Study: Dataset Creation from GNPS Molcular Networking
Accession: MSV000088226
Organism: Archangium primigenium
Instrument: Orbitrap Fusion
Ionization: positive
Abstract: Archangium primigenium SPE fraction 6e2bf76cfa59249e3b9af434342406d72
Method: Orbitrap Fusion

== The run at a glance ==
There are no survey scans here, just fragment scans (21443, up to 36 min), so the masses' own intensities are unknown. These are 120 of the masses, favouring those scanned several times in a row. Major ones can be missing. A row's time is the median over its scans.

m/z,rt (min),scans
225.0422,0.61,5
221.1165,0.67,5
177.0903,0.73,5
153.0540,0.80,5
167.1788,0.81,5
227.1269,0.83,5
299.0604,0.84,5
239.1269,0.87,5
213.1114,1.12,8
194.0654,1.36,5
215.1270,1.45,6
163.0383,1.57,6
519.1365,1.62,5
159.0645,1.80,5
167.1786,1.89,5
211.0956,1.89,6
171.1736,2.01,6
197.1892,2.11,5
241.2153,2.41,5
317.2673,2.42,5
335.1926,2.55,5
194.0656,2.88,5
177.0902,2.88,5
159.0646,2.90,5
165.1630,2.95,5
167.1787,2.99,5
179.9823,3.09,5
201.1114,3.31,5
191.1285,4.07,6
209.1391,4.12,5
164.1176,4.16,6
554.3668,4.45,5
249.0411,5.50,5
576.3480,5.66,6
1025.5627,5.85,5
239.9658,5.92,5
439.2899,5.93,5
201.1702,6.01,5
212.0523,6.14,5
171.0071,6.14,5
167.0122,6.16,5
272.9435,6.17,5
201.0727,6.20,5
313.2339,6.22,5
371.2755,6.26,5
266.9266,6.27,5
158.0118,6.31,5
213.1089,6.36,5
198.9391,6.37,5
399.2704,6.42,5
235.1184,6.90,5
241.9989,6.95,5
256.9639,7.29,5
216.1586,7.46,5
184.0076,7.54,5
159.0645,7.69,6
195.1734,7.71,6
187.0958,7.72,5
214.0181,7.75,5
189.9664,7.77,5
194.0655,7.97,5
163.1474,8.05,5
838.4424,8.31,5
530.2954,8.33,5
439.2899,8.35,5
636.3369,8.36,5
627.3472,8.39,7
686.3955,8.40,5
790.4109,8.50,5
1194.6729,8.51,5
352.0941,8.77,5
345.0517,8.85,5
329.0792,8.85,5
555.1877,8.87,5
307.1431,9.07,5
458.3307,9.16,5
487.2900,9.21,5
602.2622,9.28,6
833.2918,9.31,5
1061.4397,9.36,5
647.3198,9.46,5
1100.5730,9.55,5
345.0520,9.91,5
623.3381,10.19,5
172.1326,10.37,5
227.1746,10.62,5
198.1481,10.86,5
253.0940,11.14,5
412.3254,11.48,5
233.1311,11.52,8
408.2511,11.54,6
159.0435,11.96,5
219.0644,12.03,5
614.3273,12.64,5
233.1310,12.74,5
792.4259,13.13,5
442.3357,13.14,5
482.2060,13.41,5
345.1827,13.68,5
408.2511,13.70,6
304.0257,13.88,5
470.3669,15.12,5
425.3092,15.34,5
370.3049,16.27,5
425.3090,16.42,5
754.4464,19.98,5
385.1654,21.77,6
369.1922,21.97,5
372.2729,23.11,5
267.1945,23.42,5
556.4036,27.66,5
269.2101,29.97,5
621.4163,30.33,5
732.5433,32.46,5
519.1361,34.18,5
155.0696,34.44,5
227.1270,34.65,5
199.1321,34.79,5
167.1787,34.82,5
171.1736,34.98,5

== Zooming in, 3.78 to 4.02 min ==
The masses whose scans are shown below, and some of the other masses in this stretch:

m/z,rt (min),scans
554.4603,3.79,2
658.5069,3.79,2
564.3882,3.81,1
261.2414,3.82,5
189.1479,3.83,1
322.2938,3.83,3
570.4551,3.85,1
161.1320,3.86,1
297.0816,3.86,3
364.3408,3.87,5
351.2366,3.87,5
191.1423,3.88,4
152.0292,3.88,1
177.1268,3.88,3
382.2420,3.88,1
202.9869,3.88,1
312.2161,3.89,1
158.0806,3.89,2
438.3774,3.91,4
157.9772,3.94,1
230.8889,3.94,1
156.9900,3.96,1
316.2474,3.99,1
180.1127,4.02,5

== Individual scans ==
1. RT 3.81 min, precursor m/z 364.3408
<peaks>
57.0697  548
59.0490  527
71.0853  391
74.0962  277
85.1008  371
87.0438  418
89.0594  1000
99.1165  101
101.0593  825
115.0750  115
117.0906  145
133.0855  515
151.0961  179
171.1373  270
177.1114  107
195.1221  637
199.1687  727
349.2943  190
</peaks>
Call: Best ion formula, uncertain: C20H46NO4+. (p = 0.51).
Peak assignments:
m/z 57.0697 C4H9+
m/z 59.0490 C3H7O+
m/z 71.0853 C5H11+
m/z 85.1008 C6H13+
m/z 87.0438 C4H7O2+
m/z 99.1165 C7H15+
m/z 101.0593 C5H9O2+
m/z 115.0750 C6H11O2+
m/z 117.0906 C6H13O2+
m/z 151.0961 C6H15O4+
m/z 171.1373 C10H19O2+
m/z 199.1687 C12H23O2+

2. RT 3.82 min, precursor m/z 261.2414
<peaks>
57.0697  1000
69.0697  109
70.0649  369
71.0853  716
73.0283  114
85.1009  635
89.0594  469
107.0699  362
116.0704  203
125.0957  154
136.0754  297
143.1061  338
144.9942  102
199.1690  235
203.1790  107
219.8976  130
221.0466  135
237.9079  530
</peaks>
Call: Small ions: 107.0699 C4H11O3+, 89.0594 C4H9O2+, 85.1009 C6H13+, 71.0853 C5H11+, 57.0697 C4H9+. No formula scored well. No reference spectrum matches.

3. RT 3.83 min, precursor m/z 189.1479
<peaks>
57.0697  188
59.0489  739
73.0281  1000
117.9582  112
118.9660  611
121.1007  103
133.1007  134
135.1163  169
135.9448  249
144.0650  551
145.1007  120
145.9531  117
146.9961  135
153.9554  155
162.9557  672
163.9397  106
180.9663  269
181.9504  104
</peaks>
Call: C10H21O3+; most likely C10H20O3 as [M+H]+. No structure assigned. Some main peaks are unassigned, so the spectrum may be mixed.

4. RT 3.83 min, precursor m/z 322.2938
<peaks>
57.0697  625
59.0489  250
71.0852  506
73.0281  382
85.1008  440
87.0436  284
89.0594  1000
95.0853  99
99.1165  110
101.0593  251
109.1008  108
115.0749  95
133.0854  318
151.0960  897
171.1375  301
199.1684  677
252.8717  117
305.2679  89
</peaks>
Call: [M+NH4]+ of C17H36O4; a weak lead is 2-[2-(2-undecoxyethoxy)ethoxy]ethanol, CCCCCCCCCCCOCCOCCOCCO or something close to it. (p = 0.50). Class: Organooxygen compounds.
Peak assignments:
m/z 57.0697 C4H9+
m/z 59.0489 C3H7O+
m/z 71.0852 C5H11+
m/z 73.0281 C3H5O2+
m/z 85.1008 C6H13+
m/z 87.0436 C4H7O2+
m/z 95.0853 C7H11+
m/z 99.1165 C7H15+
m/z 101.0593 C5H9O2+
m/z 109.1008 C8H13+
m/z 115.0749 C6H11O2+
m/z 151.0960 C6H15O4+
m/z 171.1375 C10H19O2+
m/z 305.2679 C17H37O4+ (loss of NH3)

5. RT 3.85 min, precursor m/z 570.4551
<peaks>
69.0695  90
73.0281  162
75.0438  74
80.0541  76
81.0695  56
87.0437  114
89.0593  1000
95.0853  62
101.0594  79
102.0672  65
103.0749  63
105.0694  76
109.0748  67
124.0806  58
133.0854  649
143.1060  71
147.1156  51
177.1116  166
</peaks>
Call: Best ion formula, uncertain: C29H64NO9+. This spectrum alone may not be enough to confirm it. (p = 0.75).
Peak assignments:
m/z 69.0695 C5H9+
m/z 73.0281 C3H5O2+
m/z 75.0438 C3H7O2+
m/z 81.0695 C6H9+
m/z 87.0437 C4H7O2+
m/z 89.0593 C4H9O2+
m/z 95.0853 C7H11+
m/z 101.0594 C5H9O2+
m/z 103.0749 C5H11O2+
m/z 105.0694 C8H9+
m/z 133.0854 C6H13O3+
m/z 143.1060 C8H15O2+
m/z 147.1156 C11H15+
m/z 177.1116 C8H17O4+

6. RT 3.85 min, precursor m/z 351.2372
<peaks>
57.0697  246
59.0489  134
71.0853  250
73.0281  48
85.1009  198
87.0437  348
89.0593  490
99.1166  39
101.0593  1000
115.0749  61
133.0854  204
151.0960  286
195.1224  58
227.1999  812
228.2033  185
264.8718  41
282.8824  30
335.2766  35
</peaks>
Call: C17H35O7+; most likely C17H34O7 as [M+H]+. No structure assigned. (p = 0.88).
Peak assignments:
m/z 57.0697 C4H9+
m/z 59.0489 C3H7O+
m/z 71.0853 C5H11+
m/z 73.0281 C3H5O2+
m/z 85.1009 C6H13+
m/z 87.0437 C4H7O2+
m/z 89.0593 C4H9O2+
m/z 101.0593 C5H9O2+
m/z 115.0749 C6H11O2+
m/z 133.0854 C6H13O3+
m/z 151.0960 C6H15O4+
m/z 195.1224 C8H19O5+
m/z 227.1999 C14H27O2+

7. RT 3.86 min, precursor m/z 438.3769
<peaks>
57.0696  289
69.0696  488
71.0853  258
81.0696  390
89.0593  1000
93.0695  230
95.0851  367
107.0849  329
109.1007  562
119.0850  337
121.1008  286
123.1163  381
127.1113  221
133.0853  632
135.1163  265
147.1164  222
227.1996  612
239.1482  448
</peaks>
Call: Best ion formula, uncertain: C23H52NO6+. This spectrum alone may not be enough to confirm it. (p = 0.67).
Chance of each structure for C23H48O6 [M+NH4]+:
2-[2-[2-[2-(2-tridecoxyethoxy)ethoxy]ethoxy]ethoxy]ethanol, CCCCCCCCCCCCCOCCOCCOCCOCCOCCO: 0.12
CCCCCCCCCCCC(C)OCCOCCOCCOCCOCCO (in silico): 0.08
none of these: 0.80
Peak assignments:
m/z 57.0696 C4H9+
m/z 69.0696 C5H9+
m/z 71.0853 C5H11+
m/z 81.0696 C6H9+
m/z 93.0695 C7H9+
m/z 95.0851 C7H11+
m/z 107.0849 C8H11+
m/z 109.1007 C8H13+
m/z 119.0850 C9H11+
m/z 121.1008 C9H13+
m/z 123.1163 C9H15+
m/z 127.1113 C8H15O+
m/z 135.1163 C10H15+
m/z 147.1164 C11H15+
m/z 227.1996 C14H27O2+
m/z 239.1482 C10H23O6+

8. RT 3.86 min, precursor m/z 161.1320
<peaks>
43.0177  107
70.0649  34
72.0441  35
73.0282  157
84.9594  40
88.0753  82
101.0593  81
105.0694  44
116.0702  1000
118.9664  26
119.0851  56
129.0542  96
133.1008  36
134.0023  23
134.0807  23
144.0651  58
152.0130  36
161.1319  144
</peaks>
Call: The ion is C12H17+. May be an in-source fragment. Some main peaks are unassigned, so the spectrum may be mixed.

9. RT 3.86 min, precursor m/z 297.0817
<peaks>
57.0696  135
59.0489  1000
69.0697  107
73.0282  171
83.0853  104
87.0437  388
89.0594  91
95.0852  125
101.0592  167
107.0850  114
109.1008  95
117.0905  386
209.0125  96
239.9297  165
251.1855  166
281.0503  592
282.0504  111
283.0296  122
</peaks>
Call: Small ions: 101.0592 C5H9O2+, 95.0852 C7H11+, 89.0594 C4H9O2+, 87.0437 C4H7O2+, 83.0853 C6H11+, 73.0282 C3H5O2+, 69.0697 C5H9+, 59.0489 C3H7O+, 57.0696 C4H9+. No formula scored well. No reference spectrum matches.

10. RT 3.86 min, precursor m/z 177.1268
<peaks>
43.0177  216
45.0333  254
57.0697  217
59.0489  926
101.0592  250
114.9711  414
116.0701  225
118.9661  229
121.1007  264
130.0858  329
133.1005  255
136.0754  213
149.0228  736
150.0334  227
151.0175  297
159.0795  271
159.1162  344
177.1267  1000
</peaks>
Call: C12H17O+; most likely C12H16O as [M+H]+. No structure assigned.

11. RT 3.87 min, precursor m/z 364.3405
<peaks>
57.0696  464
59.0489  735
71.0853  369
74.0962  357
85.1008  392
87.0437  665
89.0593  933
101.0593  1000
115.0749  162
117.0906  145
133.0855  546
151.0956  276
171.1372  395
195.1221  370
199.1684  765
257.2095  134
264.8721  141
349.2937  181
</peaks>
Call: Best ion formula, uncertain: C20H46NO4+. (p = 0.51).
Peak assignments:
m/z 57.0696 C4H9+
m/z 59.0489 C3H7O+
m/z 71.0853 C5H11+
m/z 85.1008 C6H13+
m/z 87.0437 C4H7O2+
m/z 101.0593 C5H9O2+
m/z 115.0749 C6H11O2+
m/z 117.0906 C6H13O2+
m/z 151.0956 C6H15O4+
m/z 171.1372 C10H19O2+
m/z 199.1684 C12H23O2+

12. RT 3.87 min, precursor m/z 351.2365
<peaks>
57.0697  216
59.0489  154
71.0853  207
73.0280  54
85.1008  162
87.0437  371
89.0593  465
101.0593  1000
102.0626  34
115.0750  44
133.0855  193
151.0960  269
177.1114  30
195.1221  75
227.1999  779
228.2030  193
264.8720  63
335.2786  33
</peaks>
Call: C17H35O7+; most likely C17H34O7 as [M+H]+. No structure assigned. (p = 0.89).
Peak assignments:
m/z 57.0697 C4H9+
m/z 59.0489 C3H7O+
m/z 71.0853 C5H11+
m/z 73.0280 C3H5O2+
m/z 85.1008 C6H13+
m/z 87.0437 C4H7O2+
m/z 89.0593 C4H9O2+
m/z 101.0593 C5H9O2+
m/z 115.0750 C6H11O2+
m/z 133.0855 C6H13O3+
m/z 151.0960 C6H15O4+
m/z 195.1221 C8H19O5+
m/z 227.1999 C14H27O2+

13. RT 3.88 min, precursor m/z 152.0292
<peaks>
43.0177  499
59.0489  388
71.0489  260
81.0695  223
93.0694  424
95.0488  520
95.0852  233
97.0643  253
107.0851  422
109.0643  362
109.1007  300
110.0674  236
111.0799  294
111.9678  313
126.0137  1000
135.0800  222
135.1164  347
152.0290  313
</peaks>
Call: No formula scored well. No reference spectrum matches.

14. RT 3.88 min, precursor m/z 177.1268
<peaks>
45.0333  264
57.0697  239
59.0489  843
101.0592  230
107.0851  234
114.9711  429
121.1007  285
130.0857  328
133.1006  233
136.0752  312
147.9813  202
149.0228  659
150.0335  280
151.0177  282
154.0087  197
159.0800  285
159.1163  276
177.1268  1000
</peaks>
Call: C12H17O+; most likely C12H16O as [M+H]+. No structure assigned.

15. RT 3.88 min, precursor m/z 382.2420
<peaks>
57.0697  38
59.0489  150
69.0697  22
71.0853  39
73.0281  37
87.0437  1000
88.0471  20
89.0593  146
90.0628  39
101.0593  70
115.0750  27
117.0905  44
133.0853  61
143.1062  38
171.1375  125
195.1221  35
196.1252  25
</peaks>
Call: Candidate ion formulas, none certain: C17H36NO8+, score 0.71. Top candidate: [M+NH4]+ of C17H32O8. If C17H36NO8+: assigned product ions: 171.1375 C10H19O2+, 133.0853 C6H13O3+, 117.0905 C6H13O2+, 101.0593 C5H9O2+, 89.0593 C4H9O2+, 87.0437 C4H7O2+, 59.0489 C3H7O+. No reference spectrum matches.

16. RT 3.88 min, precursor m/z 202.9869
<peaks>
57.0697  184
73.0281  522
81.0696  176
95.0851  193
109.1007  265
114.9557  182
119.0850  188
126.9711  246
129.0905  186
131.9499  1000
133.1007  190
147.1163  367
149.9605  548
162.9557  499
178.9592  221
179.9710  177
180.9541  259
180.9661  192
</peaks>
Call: Likely iron adduct ion: FeC5H9NO4+. (p = 0.92)

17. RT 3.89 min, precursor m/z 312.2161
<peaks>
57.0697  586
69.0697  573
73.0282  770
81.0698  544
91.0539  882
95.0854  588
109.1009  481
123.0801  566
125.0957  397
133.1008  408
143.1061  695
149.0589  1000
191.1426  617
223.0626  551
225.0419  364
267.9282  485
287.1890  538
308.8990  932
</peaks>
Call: C17H30NO4+; most likely C17H26O4 as [M+NH4]+. No structure assigned. (p = 0.82).
Peak assignments:
m/z 57.0697 C4H9+
m/z 69.0697 C5H9+
m/z 73.0282 C3H5O2+
m/z 81.0698 C6H9+
m/z 91.0539 C7H7+
m/z 95.0854 C7H11+
m/z 109.1009 C8H13+
m/z 123.0801 C8H11O+
m/z 125.0957 C8H13O+
m/z 133.1008 C10H13+
m/z 143.1061 C8H15O2+
m/z 149.0589 C9H9O2+
m/z 191.1426 C13H19O+

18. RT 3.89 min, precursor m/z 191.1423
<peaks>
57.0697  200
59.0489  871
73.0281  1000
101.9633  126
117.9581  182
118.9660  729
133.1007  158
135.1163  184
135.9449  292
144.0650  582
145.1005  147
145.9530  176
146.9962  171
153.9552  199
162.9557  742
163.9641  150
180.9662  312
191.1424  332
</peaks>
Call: Best ion formula, uncertain: C13H19O+. Some main peaks are unassigned, so the spectrum may be mixed.

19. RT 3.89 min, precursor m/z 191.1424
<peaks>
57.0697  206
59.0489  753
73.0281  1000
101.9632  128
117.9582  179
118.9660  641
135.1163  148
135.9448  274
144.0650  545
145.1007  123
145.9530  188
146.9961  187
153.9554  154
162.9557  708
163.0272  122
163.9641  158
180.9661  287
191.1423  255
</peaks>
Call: Best ion formula, uncertain: C13H19O+. Some main peaks are unassigned, so the spectrum may be mixed.

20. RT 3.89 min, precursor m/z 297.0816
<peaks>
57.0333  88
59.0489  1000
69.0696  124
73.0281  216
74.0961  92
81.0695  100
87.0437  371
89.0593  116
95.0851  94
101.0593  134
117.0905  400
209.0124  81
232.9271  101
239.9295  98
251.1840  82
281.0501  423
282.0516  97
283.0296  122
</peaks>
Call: Small ions: 101.0593 C5H9O2+, 95.0851 C7H11+, 89.0593 C4H9O2+, 87.0437 C4H7O2+, 81.0695 C6H9+, 74.0961 C4H12N+, 73.0281 C3H5O2+, 69.0696 C5H9+, 59.0489 C3H7O+, 57.0333 C3H5O+. No formula scored well. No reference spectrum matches.

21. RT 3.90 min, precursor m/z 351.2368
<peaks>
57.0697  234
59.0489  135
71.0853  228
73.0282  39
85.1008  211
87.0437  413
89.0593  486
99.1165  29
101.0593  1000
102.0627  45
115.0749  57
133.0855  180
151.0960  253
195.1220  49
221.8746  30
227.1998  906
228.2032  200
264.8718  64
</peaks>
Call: C17H35O7+; most likely C17H34O7 as [M+H]+. No structure assigned. (p = 0.88).
Peak assignments:
m/z 57.0697 C4H9+
m/z 59.0489 C3H7O+
m/z 71.0853 C5H11+
m/z 85.1008 C6H13+
m/z 87.0437 C4H7O2+
m/z 89.0593 C4H9O2+
m/z 101.0593 C5H9O2+
m/z 115.0749 C6H11O2+
m/z 133.0855 C6H13O3+
m/z 151.0960 C6H15O4+
m/z 195.1220 C8H19O5+
m/z 227.1998 C14H27O2+

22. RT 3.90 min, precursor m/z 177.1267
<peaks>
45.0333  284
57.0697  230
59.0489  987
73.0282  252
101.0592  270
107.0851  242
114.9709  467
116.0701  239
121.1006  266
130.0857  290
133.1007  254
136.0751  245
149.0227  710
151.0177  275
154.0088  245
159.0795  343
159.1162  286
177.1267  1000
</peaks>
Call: C12H17O+; most likely C12H16O as [M+H]+. No structure assigned.

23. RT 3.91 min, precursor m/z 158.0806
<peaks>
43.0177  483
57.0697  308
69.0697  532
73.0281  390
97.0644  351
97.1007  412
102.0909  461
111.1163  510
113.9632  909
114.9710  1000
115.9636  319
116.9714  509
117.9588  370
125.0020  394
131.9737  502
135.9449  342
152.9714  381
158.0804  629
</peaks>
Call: Best ion formula, uncertain: C7H12NO3+. This spectrum alone may not be enough to confirm it.

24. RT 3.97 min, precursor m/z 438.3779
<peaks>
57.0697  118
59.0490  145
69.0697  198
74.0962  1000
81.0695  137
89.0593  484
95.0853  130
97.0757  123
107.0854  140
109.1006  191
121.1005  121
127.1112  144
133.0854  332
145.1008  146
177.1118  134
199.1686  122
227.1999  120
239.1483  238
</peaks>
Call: Small ions: 145.1008 C11H13+, 133.0854 C6H13O3+, 127.1112 C8H15O+, 121.1005 C9H13+, 109.1006 C8H13+, 107.0854 C8H11+, 97.0757 C5H9N2+, 95.0853 C7H11+, 89.0593 C4H9O2+, 81.0695 C6H9+, 74.0962 C4H12N+, 69.0697 C5H9+, 59.0490 C3H7O+, 57.0697 C4H9+. No formula scored well. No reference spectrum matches.

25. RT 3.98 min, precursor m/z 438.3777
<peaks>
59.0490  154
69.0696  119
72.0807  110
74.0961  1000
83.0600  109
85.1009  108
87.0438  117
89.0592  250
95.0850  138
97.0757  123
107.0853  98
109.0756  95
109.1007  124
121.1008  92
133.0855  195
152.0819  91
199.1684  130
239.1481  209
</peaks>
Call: Best ion formula, uncertain: C23H52NO6+. This spectrum alone may not be enough to confirm it. (p = 0.52).
Peak assignments:
m/z 59.0490 C3H7O+
m/z 69.0696 C5H9+
m/z 85.1009 C6H13+
m/z 87.0438 C4H7O2+
m/z 95.0850 C7H11+
m/z 107.0853 C8H11+
m/z 109.1007 C8H13+
m/z 121.1008 C9H13+
m/z 199.1684 C12H23O2+
m/z 239.1481 C10H23O6+

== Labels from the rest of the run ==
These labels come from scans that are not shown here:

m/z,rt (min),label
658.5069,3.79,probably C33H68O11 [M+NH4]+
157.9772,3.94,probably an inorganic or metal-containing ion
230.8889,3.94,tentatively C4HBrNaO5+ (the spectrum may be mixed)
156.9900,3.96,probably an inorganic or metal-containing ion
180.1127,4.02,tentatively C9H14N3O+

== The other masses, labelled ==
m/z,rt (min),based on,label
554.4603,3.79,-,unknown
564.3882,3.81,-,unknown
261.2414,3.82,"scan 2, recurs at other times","unknown (perhaps background, or a peak's tail)"
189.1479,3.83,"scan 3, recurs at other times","probably C10H20O3 [M+H]+ (the spectrum may be mixed) (perhaps background, or a peak's tail)"
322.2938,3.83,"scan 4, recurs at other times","tentatively 2-[2-(2-undecoxyethoxy)ethoxy]ethanol or an isomer, C17H36O4 [M+NH4]+, usually a lab contaminant (perhaps background, or a peak's tail)"
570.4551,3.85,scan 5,tentatively C29H64NO9+
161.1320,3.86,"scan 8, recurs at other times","probably C12H17+ (the spectrum may be mixed) (perhaps background, or a peak's tail)"
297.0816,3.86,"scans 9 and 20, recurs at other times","unknown (perhaps background, or a peak's tail)"
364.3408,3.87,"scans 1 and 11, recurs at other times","tentatively C20H46NO4+ (perhaps background, or a peak's tail)"
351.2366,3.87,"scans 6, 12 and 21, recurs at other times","probably C17H34O7 [M+H]+ (perhaps background, or a peak's tail)"
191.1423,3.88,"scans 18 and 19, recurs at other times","tentatively C13H19O+ (the spectrum may be mixed) (perhaps background, or a peak's tail)"
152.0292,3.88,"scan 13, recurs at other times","unknown (perhaps background, or a peak's tail)"
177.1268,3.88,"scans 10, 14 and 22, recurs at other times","probably C12H16O [M+H]+ (perhaps background, or a peak's tail)"
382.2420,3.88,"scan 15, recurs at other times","unknown (perhaps background, or a peak's tail)"
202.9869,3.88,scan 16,probably an iron adduct ion
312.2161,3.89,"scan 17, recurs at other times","probably C17H26O4 [M+NH4]+ (perhaps background, or a peak's tail)"
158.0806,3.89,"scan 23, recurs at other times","tentatively C7H12NO3+ (perhaps background, or a peak's tail)"
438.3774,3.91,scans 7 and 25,tentatively C23H52NO6+
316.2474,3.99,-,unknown